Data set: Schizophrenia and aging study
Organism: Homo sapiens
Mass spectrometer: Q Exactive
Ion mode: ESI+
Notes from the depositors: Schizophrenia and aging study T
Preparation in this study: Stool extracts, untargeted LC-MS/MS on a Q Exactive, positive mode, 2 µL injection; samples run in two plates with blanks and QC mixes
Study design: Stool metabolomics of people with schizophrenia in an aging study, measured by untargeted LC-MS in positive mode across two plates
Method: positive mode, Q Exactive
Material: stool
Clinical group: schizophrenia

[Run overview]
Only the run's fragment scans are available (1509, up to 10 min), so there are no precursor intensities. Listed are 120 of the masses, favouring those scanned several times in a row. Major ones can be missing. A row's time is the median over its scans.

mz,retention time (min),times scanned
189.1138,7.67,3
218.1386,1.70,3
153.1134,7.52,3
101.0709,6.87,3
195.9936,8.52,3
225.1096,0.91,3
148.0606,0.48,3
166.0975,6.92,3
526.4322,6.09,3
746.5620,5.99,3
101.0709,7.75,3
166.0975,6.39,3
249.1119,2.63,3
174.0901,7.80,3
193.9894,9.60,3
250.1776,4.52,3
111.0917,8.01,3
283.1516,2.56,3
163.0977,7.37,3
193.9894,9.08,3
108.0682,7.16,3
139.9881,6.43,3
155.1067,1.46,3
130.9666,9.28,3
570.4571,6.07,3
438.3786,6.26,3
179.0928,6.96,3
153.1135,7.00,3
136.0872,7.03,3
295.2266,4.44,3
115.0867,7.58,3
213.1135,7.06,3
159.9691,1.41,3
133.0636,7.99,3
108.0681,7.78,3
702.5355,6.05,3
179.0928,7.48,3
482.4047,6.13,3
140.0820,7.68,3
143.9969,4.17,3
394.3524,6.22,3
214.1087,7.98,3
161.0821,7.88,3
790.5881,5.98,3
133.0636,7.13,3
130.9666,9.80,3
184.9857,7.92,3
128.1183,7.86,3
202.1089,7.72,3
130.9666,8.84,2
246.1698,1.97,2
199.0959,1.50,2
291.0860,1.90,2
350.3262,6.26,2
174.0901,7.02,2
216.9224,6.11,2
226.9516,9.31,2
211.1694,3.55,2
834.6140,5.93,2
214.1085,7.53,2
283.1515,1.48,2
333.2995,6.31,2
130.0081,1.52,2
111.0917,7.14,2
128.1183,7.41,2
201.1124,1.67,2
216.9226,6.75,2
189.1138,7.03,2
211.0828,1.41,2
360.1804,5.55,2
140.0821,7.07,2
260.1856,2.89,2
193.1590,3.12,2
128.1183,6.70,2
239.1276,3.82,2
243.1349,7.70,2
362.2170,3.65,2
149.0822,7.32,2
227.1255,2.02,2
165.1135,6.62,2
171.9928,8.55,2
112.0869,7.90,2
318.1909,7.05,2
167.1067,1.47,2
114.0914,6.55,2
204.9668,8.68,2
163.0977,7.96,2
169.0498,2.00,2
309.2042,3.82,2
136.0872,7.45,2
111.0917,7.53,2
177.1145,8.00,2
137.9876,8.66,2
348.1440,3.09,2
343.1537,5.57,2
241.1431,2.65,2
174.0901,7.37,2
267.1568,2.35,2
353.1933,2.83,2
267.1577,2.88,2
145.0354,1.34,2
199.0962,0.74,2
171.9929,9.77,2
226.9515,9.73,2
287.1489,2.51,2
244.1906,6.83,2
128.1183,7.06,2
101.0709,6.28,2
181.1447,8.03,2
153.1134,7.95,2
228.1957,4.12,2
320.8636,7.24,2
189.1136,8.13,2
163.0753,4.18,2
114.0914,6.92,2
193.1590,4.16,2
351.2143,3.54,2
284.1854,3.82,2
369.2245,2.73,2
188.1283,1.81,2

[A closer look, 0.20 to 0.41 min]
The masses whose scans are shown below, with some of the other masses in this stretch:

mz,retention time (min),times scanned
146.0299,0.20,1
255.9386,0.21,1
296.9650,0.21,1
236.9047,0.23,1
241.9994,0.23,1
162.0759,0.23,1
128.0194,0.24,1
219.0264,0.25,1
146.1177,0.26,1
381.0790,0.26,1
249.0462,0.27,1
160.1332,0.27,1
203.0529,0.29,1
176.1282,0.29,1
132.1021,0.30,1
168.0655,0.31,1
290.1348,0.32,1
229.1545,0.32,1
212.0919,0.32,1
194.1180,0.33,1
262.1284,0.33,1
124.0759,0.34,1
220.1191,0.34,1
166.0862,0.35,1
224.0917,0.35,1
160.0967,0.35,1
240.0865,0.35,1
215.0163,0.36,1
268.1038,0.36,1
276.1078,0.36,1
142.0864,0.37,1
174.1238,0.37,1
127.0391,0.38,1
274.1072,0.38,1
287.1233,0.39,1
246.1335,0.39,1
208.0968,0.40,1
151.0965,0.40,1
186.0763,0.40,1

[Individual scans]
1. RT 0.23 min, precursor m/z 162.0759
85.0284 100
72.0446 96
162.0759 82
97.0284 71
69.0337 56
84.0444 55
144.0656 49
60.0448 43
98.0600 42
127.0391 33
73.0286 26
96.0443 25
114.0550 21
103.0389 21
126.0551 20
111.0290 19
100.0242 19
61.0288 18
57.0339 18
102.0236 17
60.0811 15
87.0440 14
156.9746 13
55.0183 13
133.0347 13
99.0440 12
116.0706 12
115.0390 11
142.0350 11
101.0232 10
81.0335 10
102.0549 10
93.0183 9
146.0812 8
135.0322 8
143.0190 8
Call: Composition C6H12NO4+; not identified further. Estimated probability 1.00.
Peaks:
  162.0759 C6H12NO4+ precursor
  144.0656 C6H10NO3+ (H2O lost)
  127.0391 C6H7O3+ (H2O + NH3 lost)
  126.0551 C6H8NO2+ (2 H2O lost)
  116.0706 C5H10NO2+ (CH2O2 lost)
  115.0390 C5H7O3+ (CH5NO lost)
  114.0550 C5H8NO2+ (CH4O2 lost)
  103.0389 C4H7O3+ (C2H5NO lost)
  102.0549 C4H8NO2+ (C2H4O2 lost)
  101.0232 C4H5O3+ (C2H7NO lost)
  99.0440 C5H7O2+ (CH5NO2 lost)
  98.0600 C5H8NO+ (CH2O2 + H2O lost)
  97.0284 C5H5O2+
  96.0443 C5H6NO+
  93.0183 C2H5O4+ (C4H7N lost)
  87.0440 C4H7O2+ (C2H5NO2 lost)
  85.0284 C4H5O2+ (C2H7NO2 lost)
  84.0444 C4H6NO+ (C2H6O3 lost)
  81.0335 C5H5O+
  73.0286 C3H5O2+ (C3H7NO2 lost)
  72.0446 C3H6NO+ (C3H6O3 lost)
  69.0337 C4H5O+ (C2H7NO3 lost)
  61.0288 C2H5O2+ (C4H7NO2 lost)
  60.0811 C3H10N+ (C3H2O4 lost)
  60.0448 C2H6NO+ (C4H6O3 lost)
  57.0339 C3H5O+ (C3H7NO3 lost)
  55.0183 C3H3O+ (C3H9NO3 lost)

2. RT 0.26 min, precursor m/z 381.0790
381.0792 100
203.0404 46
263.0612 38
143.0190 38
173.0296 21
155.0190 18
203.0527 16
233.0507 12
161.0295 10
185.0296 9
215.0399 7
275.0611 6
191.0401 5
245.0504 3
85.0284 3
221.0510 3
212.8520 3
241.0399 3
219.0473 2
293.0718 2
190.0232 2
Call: Best ion formula, uncertain: C15H18NaO10+. This scan alone may not settle the call. Estimated probability 0.86.
Peaks:
  381.0792 C15H18NaO10+ precursor
  245.0504 C6H13O10+ (C9H5Na lost)
  219.0473 C6H12NaO7+ (C9H6O3 lost)
  215.0399 C5H11O9+ (C10H7NaO lost)
  203.0527 C6H12NaO6+ (C9H6O4 lost)
  185.0296 C4H9O8+ (C11H9NaO2 lost)
  85.0284 C4H5O2+

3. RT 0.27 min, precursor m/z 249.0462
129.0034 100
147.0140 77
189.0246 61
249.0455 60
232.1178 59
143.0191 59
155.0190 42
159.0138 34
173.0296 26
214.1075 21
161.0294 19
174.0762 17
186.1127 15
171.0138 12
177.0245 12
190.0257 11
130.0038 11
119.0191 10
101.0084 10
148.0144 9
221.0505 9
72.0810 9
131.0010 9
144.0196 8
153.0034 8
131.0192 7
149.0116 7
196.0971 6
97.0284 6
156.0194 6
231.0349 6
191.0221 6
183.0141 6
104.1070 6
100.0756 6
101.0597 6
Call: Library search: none. No confident formula. Neutral losses: C2H4O2 to 189.0246. Low-mass fragments fit 101.0597 C5H9O2+, 97.0284 C5H5O2+.

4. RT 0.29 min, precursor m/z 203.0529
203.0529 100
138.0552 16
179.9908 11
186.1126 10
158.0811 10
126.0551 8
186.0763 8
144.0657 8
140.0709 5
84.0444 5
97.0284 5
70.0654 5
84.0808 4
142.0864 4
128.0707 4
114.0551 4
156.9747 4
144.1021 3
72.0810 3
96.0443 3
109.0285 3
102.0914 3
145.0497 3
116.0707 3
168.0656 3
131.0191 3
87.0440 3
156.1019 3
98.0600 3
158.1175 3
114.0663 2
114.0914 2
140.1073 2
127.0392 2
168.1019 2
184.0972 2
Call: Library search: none. No confident formula. Low-mass fragments fit 138.0552 C7H8NO2+, 126.0551 C6H8NO2+, 98.0600 C5H8NO+, 96.0443 C5H6NO+, 87.0440 C4H7O2+, 84.0444 C4H6NO+. Commonly read as 84.0444 (glutamate or glutamine fragment), though other structures fit.

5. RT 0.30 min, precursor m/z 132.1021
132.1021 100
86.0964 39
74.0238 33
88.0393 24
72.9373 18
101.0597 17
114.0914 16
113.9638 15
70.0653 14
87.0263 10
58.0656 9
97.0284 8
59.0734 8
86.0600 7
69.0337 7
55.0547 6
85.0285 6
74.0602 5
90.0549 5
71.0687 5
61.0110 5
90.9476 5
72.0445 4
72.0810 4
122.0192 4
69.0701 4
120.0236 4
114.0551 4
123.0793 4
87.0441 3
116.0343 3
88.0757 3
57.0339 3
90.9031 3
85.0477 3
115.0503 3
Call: Likely formula C6H13NO2 ([M+H]+, ion C6H14NO2+). Estimated probability 0.74.
Peaks:
  132.1021 C6H14NO2+ precursor
  114.0914 C6H12NO+ (H2O lost)
  101.0597 C5H9O2+ (CH5N lost)
  90.0549 C3H8NO2+ (C3H6 lost)
  88.0757 C4H10NO+ (C2H4O lost)
  88.0393 C3H6NO2+ (C3H8 lost)
  87.0441 C4H7O2+ (C2H7N lost)
  86.0964 C5H12N+ (CH2O2 lost)
  86.0600 C4H8NO+ (C2H6O lost)
  74.0602 C3H8NO+ (C3H6O lost)
  74.0238 C2H4NO2+ (C4H10 lost)
  72.0810 C4H10N+ (C2H4O2 lost)
  72.0445 C3H6NO+ (C3H8O lost)
  70.0653 C4H8N+ (C2H6O2 lost)
  69.0701 C5H9+ (CH5NO2 lost)
  69.0337 C4H5O+
  58.0656 C3H8N+ (C3H6O2 lost)
  57.0339 C3H5O+ (C3H9NO lost)
  55.0547 C4H7+ (C2H7NO2 lost)

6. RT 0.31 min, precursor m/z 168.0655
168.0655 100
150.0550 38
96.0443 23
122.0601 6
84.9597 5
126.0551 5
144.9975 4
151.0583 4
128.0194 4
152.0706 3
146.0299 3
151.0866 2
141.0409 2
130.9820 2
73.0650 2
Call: Composition C8H10NO3+; not identified further. Estimated probability 1.00.
Peaks:
  168.0655 C8H10NO3+ precursor
  150.0550 C8H8NO2+ (H2O lost)
  126.0551 C6H8NO2+ (C2H2O lost)
  122.0601 C7H8NO+ (CH2O2 lost)
  96.0443 C5H6NO+ (C3H4O2 lost)

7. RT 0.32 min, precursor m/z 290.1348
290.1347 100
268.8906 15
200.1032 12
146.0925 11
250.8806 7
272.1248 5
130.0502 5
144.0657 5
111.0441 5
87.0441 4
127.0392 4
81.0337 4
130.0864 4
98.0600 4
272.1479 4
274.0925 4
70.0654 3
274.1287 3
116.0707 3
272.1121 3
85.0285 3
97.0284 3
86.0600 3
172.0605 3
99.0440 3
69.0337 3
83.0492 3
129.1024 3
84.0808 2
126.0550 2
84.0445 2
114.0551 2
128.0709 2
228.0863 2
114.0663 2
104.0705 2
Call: Composition C11H20N3O6+; not identified further. Estimated probability 0.93.
Peaks:
  290.1347 C11H20N3O6+ precursor
  272.1248 C11H18N3O5+ (H2O lost)
  228.0863 C10H14NO5+ (CH6N2O lost)
  200.1032 C8H14N3O3+ (C3H6O3 lost)
  172.0605 C7H10NO4+ (C4H10N2O2 lost)
  146.0925 C5H12N3O2+ (C6H8O4 lost)
  144.0657 C6H10NO3+ (C5H10N2O3 lost)
  130.0864 C6H12NO2+ (C5H8N2O4 lost)
  130.0502 C5H8NO3+ (C6H12N2O3 lost)
  129.1024 C6H13N2O+ (C5H7NO5 lost)
  128.0709 C6H10NO2+ (C5H10N2O4 lost)
  127.0392 C6H7O3+ (C5H13N3O3 lost)
  126.0550 C6H8NO2+ (C5H12N2O4 lost)
  116.0707 C5H10NO2+ (C6H10N2O4 lost)
  114.0663 C4H8N3O+ (C7H12O5 lost)
  114.0551 C5H8NO2+ (C6H12N2O4 lost)
  111.0441 C6H7O2+ (C5H13N3O4 lost)
  104.0705 C4H10NO2+ (C7H10N2O4 lost)
  99.0440 C5H7O2+ (C6H13N3O4 lost)
  98.0600 C5H8NO+ (C6H12N2O5 lost)
  97.0284 C5H5O2+ (C6H15N3O4 lost)
  87.0441 C4H7O2+
  86.0600 C4H8NO+
  85.0285 C4H5O2+
  84.0808 C5H10N+
  84.0445 C4H6NO+
  83.0492 C5H7O+
  81.0337 C5H5O+
  70.0654 C4H8N+
  69.0337 C4H5O+

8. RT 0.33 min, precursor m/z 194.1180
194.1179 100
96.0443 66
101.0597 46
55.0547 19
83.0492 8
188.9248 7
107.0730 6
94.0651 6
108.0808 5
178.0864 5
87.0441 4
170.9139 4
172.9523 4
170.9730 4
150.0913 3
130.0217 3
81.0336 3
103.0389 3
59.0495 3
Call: Composition C11H16NO2+; not identified further. Estimated probability 0.93.
Peaks:
  194.1179 C11H16NO2+ precursor
  178.0864 C10H12NO2+ (CH4 lost)
  150.0913 C9H12NO+ (C2H4O lost)
  108.0808 C7H10N+ (C4H6O2 lost)
  101.0597 C5H9O2+ (C6H7N lost)
  96.0443 C5H6NO+ (C6H10O lost)
  94.0651 C6H8N+ (C5H8O2 lost)
  87.0441 C4H7O2+ (C7H9N lost)
  83.0492 C5H7O+ (C6H9NO lost)
  81.0336 C5H5O+ (C6H11NO lost)
  59.0495 C3H7O+ (C8H9NO lost)
  55.0547 C4H7+ (C7H9NO2 lost)

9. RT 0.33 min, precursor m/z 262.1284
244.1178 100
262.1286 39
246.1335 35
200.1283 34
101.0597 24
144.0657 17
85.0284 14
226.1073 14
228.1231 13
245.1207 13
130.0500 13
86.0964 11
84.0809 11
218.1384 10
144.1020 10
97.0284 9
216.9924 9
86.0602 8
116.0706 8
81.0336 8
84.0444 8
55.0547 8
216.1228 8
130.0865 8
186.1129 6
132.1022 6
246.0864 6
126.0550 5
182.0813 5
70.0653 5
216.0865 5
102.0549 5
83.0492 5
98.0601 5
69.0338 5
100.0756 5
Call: Composition C11H20NO6+; not identified further. Estimated probability 0.99.
Peaks:
  262.1286 C11H20NO6+ precursor
  244.1178 C11H18NO5+ (H2O lost)
  226.1073 C11H16NO4+ (2 H2O lost)
  218.1384 C10H20NO4+ (CO2 lost)
  216.1228 C10H18NO4+ (CH2O2 lost)
  216.0865 C9H14NO5+ (C2H6O lost)
  200.1283 C10H18NO3+ (CH2O3 lost)
  186.1129 C9H16NO3+ (C2H4O3 lost)
  182.0813 C9H12NO3+
  144.1020 C7H14NO2+ (C4H6O4 lost)
  144.0657 C6H10NO3+ (C5H10O3 lost)
  132.1022 C6H14NO2+ (C5H6O4 lost)
  130.0865 C6H12NO2+ (C5H8O4 lost)
  130.0500 C5H8NO3+ (C6H12O3 lost)
  126.0550 C6H8NO2+ (C5H12O4 lost)
  116.0706 C5H10NO2+ (C6H10O4 lost)
  102.0549 C4H8NO2+ (C7H12O4 lost)
  101.0597 C5H9O2+ (C6H11NO4 lost)
  100.0756 C5H10NO+ (C6H10O5 lost)
  98.0601 C5H8NO+ (C6H12O5 lost)
  97.0284 C5H5O2+ (C6H15NO4 lost)
  86.0964 C5H12N+ (C6H8O6 lost)
  86.0602 C4H8NO+ (C7H12O5 lost)
  85.0284 C4H5O2+ (C7H15NO4 lost)
  84.0809 C5H10N+ (C6H10O6 lost)
  84.0444 C4H6NO+ (C7H14O5 lost)
  83.0492 C5H7O+ (C6H13NO5 lost)
  81.0336 C5H5O+ (C6H15NO5 lost)
  70.0653 C4H8N+ (C7H12O6 lost)
  69.0338 C4H5O+ (C7H15NO5 lost)
  55.0547 C4H7+

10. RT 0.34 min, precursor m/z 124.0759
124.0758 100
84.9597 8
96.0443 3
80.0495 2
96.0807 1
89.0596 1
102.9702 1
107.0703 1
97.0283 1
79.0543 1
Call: Composition C7H10NO+; not identified further. This scan alone may not settle the call.

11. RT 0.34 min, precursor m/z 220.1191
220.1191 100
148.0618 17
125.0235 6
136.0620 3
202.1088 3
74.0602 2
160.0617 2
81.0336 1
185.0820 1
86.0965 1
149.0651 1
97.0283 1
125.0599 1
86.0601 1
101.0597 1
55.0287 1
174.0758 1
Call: [M+H]+ of C10H13N5O, probably Zeatin, CC(=CCNc1nc[nH]c2ncnc1-2)CO. Estimated probability 0.87. Class: Imidazopyrimidines.
Possible structures for C10H13N5O [M+H]+ (probability):
  Zeatin, CC(=CCNc1nc[nH]c2ncnc1-2)CO (0.87)
  something else (0.13)
Peaks:
  220.1191 C10H14N5O+ precursor
  202.1088 C10H12N5+ (H2O lost)
  185.0820 C10H9N4+ (H2O + NH3 lost)
  160.0617 C7H6N5+ (C3H8O lost)
  148.0618 C6H6N5+ (*CNc1nc[nH]c2ncnc1-2)
  136.0620 C5H6N5+ protonated adenine
  86.0601 C4H8NO+ (C6H6N4 lost)
  81.0336 C5H5O+ (C5H9N5 lost)
  74.0602 C3H8NO+ (C7H6N4 lost)
  55.0287 C2H3N2+ (C8H11N3O lost)

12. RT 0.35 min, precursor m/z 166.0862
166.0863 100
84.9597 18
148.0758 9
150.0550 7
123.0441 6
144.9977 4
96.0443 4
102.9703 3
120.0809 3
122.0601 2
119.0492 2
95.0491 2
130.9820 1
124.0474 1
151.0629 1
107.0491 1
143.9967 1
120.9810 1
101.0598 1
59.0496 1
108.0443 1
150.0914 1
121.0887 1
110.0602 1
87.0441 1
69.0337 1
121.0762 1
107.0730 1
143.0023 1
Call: Composition C9H12NO2+; not identified further. Estimated probability 0.99.
Peaks:
  166.0863 C9H12NO2+ precursor
  150.0550 C8H8NO2+ (CH4 lost)
  148.0758 C9H10NO+ (H2O lost)
  123.0441 C7H7O2+ (C2H5N lost)
  122.0601 C7H8NO+ (C2H4O lost)
  120.0809 C8H10N+ (CH2O2 lost)
  119.0492 C8H7O+ (CH5NO lost)
  110.0602 C6H8NO+ (C3H4O lost)
  108.0443 C6H6NO+ (C3H6O lost)
  107.0491 C7H7O+ (C2H5NO lost)
  101.0598 C5H9O2+ (C4H3N lost)
  96.0443 C5H6NO+ (C4H6O lost)
  95.0491 C6H7O+ (C3H5NO lost)
  87.0441 C4H7O2+ (C5H5N lost)
  69.0337 C4H5O+ (C5H7NO lost)
  59.0496 C3H7O+ (C6H5NO lost)

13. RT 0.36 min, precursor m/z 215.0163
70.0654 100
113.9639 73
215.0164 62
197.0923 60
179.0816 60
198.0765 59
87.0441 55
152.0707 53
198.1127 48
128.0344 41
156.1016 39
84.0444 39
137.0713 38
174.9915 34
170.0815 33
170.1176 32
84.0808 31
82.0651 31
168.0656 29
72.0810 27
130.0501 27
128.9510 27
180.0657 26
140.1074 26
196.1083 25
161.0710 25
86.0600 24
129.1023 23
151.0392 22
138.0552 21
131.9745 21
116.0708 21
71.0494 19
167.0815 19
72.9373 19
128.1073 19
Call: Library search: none. No confident formula. Low-mass fragments fit 87.0441 C4H7O2+.

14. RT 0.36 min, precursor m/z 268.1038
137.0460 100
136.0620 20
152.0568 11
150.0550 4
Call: Tentatively Adenosine, Nc1ncnc2c1ncn2C1OC(CO)C(O)C1O (C10H13N5O4, [M+H]+). Estimated probability 0.63.
Possible structures for C10H13N5O4 [M+H]+ (probability):
  Adenosine, Nc1ncnc2c1ncn2C1OC(CO)C(O)C1O (0.63)
  2'-Deoxyguanosine, N=c1nc(O)c2ncn(C3CC(O)C(CO)O3)c2[nH]1 (0.03)
  something else (0.34)
Peaks:
  152.0568 C5H6N5O+ (C5H8O3 lost)
  150.0550 C8H8NO2+ (C2H6N4O2 lost)
  137.0460 C5H5N4O+ (C5H9NO3 lost)
  136.0620 C5H6N5+ (C5H8O4 lost)

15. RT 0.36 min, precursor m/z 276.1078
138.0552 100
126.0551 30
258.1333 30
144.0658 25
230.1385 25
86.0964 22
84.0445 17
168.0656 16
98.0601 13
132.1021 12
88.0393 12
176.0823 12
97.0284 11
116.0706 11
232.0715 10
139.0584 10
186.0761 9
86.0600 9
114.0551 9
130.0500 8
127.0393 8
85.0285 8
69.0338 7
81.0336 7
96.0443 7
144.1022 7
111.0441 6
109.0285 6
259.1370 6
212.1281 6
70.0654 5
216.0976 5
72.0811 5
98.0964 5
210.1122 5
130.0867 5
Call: Tentatively N-Acetylmuramic Acid, CC(=O)NC1C(O)OC(CO)C(O)C1OC(C)C(=O)O (C11H19NO8, [M+H-H2O]+). Estimated probability 0.67. Class: Organooxygen compounds.
Possible structures (probability):
  N-Acetylmuramic Acid, CC(=O)NC1C(O)OC(CO)C(O)C1OC(C)C(=O)O as [M+H-H2O]+ (0.67)
  CC(O)=NC1C2OCC(O2)C(O)C1OC(C)C(=O)O as [M+H]+ (0.17)
  something else (0.16)
Peaks:
  186.0761 C8H12NO4+ (C3H6O3 lost)
  168.0656 C8H10NO3+ (C3H8O4 lost)
  144.1022 C7H14NO2+ (C4H4O5 lost)
  144.0658 C6H10NO3+ (C5H8O4 lost)
  138.0552 C7H8NO2+ (C4H10O5 lost)
  132.1021 C6H14NO2+ (C5H4O5 lost)
  130.0867 C6H12NO2+ (C5H6O5 lost)
  130.0500 C5H8NO3+ (C6H10O4 lost)
  127.0393 C6H7O3+ (C5H11NO4 lost)
  126.0551 C6H8NO2+ (C5H10O5 lost)
  116.0706 C5H10NO2+ (C6H8O5 lost)
  114.0551 C5H8NO2+ (C6H10O5 lost)
  111.0441 C6H7O2+ (C5H11NO5 lost)
  109.0285 C6H5O2+ (C5H13NO5 lost)
  98.0964 C6H12N+ (C5H6O7 lost)
  98.0601 C5H8NO+ (C6H10O6 lost)
  97.0284 C5H5O2+ (C6H13NO5 lost)
  96.0443 C5H6NO+ (C6H12O6 lost)
  88.0393 C3H6NO2+ (C8H12O5 lost)
  86.0964 C5H12N+ (C6H6O7 lost)
  86.0600 C4H8NO+ (C7H10O6 lost)
  85.0285 C4H5O2+ (C7H13NO5 lost)
  84.0445 C4H6NO+ (C7H12O6 lost)
  81.0336 C5H5O+ (C6H13NO6 lost)
  72.0811 C4H10N+
  70.0654 C4H8N+
  69.0338 C4H5O+

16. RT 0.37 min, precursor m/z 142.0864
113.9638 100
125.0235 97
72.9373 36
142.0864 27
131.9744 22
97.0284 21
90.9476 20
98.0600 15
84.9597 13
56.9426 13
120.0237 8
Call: Best ion formula, uncertain: C7H12NO2+. Some main peaks are unassigned, so the spectrum may be mixed.

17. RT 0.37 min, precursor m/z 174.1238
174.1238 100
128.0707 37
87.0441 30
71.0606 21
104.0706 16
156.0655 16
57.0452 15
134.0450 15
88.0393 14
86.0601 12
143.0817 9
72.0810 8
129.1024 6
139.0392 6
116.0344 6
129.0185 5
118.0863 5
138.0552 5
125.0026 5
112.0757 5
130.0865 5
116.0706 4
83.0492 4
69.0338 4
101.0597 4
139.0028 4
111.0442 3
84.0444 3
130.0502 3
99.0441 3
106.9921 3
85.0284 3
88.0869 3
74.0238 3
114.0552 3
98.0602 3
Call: Likely formula C7H15N3O2 ([M+H]+, ion C7H16N3O2+). Estimated probability 0.88.
Possible structures for C7H15N3O2 [M+H]+ (probability):
  CN=C(NC)NCCCC(=O)O (in silico) (0.22)
  something else (0.78)
Peaks:
  174.1238 C7H16N3O2+ precursor
  143.0817 C6H11N2O2+ (CH5N lost)
  130.0865 C6H12NO2+ (CH4N2 lost)
  129.1024 C6H13N2O+ (CH3NO lost)
  128.0707 C6H10NO2+ (CH6N2 lost)
  118.0863 C5H12NO2+ (C2H4N2 lost)
  116.0706 C5H10NO2+ (C2H6N2 lost)
  114.0552 C5H8NO2+ (C2H8N2 lost)
  112.0757 C6H10NO+ (CH6N2O lost)
  104.0706 C4H10NO2+ (C3H6N2 lost)
  101.0597 C5H9O2+ (C2H7N3 lost)
  99.0441 C5H7O2+ (C2H9N3 lost)
  98.0602 C5H8NO+ (C2H8N2O lost)
  88.0869 C3H10N3+ (C4H6O2 lost)
  88.0393 C3H6NO2+ (C4H10N2 lost)
  87.0441 C4H7O2+ (C3H9N3 lost)
  86.0601 C4H8NO+ (C3H8N2O lost)
  85.0284 C4H5O2+ (C3H11N3 lost)
  84.0444 C4H6NO+ (C3H10N2O lost)
  83.0492 C5H7O+ (C2H9N3O lost)
  74.0238 C2H4NO2+ (C5H12N2 lost)
  72.0810 C4H10N+ (C3H6N2O2 lost)
  71.0606 C3H7N2+ (C4H9NO2 lost)
  69.0338 C4H5O+ (C3H11N3O lost)
  57.0452 C2H5N2+ (C5H11NO2 lost)

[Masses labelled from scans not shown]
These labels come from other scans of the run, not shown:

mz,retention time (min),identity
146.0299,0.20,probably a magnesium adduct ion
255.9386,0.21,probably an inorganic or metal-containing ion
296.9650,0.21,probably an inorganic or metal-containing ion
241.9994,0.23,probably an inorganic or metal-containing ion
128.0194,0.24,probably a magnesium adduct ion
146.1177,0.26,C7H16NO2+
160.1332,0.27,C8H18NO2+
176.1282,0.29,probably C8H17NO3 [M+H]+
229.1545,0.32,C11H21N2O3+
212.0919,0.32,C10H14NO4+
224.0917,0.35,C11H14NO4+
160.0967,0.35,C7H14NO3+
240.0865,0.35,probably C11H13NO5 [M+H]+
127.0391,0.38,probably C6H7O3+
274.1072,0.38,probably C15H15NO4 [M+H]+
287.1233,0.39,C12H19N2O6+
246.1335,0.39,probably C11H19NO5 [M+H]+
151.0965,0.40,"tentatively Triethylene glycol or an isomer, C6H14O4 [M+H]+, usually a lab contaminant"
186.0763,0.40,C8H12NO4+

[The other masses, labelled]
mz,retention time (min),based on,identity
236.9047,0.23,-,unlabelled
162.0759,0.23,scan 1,C6H12NO4+
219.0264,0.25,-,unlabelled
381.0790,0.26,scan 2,tentatively C15H18NaO10+
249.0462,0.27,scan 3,unlabelled
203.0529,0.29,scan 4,unlabelled
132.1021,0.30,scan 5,probably C6H13NO2 [M+H]+
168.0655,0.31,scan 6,C8H10NO3+
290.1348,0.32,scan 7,C11H20N3O6+
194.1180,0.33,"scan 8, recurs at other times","C11H16NO2+ (perhaps background, or a peak's tail)"
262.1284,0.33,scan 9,C11H20NO6+
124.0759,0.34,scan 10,probably C7H10NO+
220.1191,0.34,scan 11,"likely Zeatin, C10H13N5O [M+H]+"
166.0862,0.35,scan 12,C9H12NO2+
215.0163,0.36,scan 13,unlabelled
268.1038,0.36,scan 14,"tentatively Adenosine, C10H13N5O4 [M+H]+"
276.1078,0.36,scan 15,"tentatively N-Acetylmuramic Acid, C11H19NO8 [M+H-H2O]+"
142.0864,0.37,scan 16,tentatively C7H12NO2+ (the spectrum may be mixed)
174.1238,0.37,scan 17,probably C7H15N3O2 [M+H]+
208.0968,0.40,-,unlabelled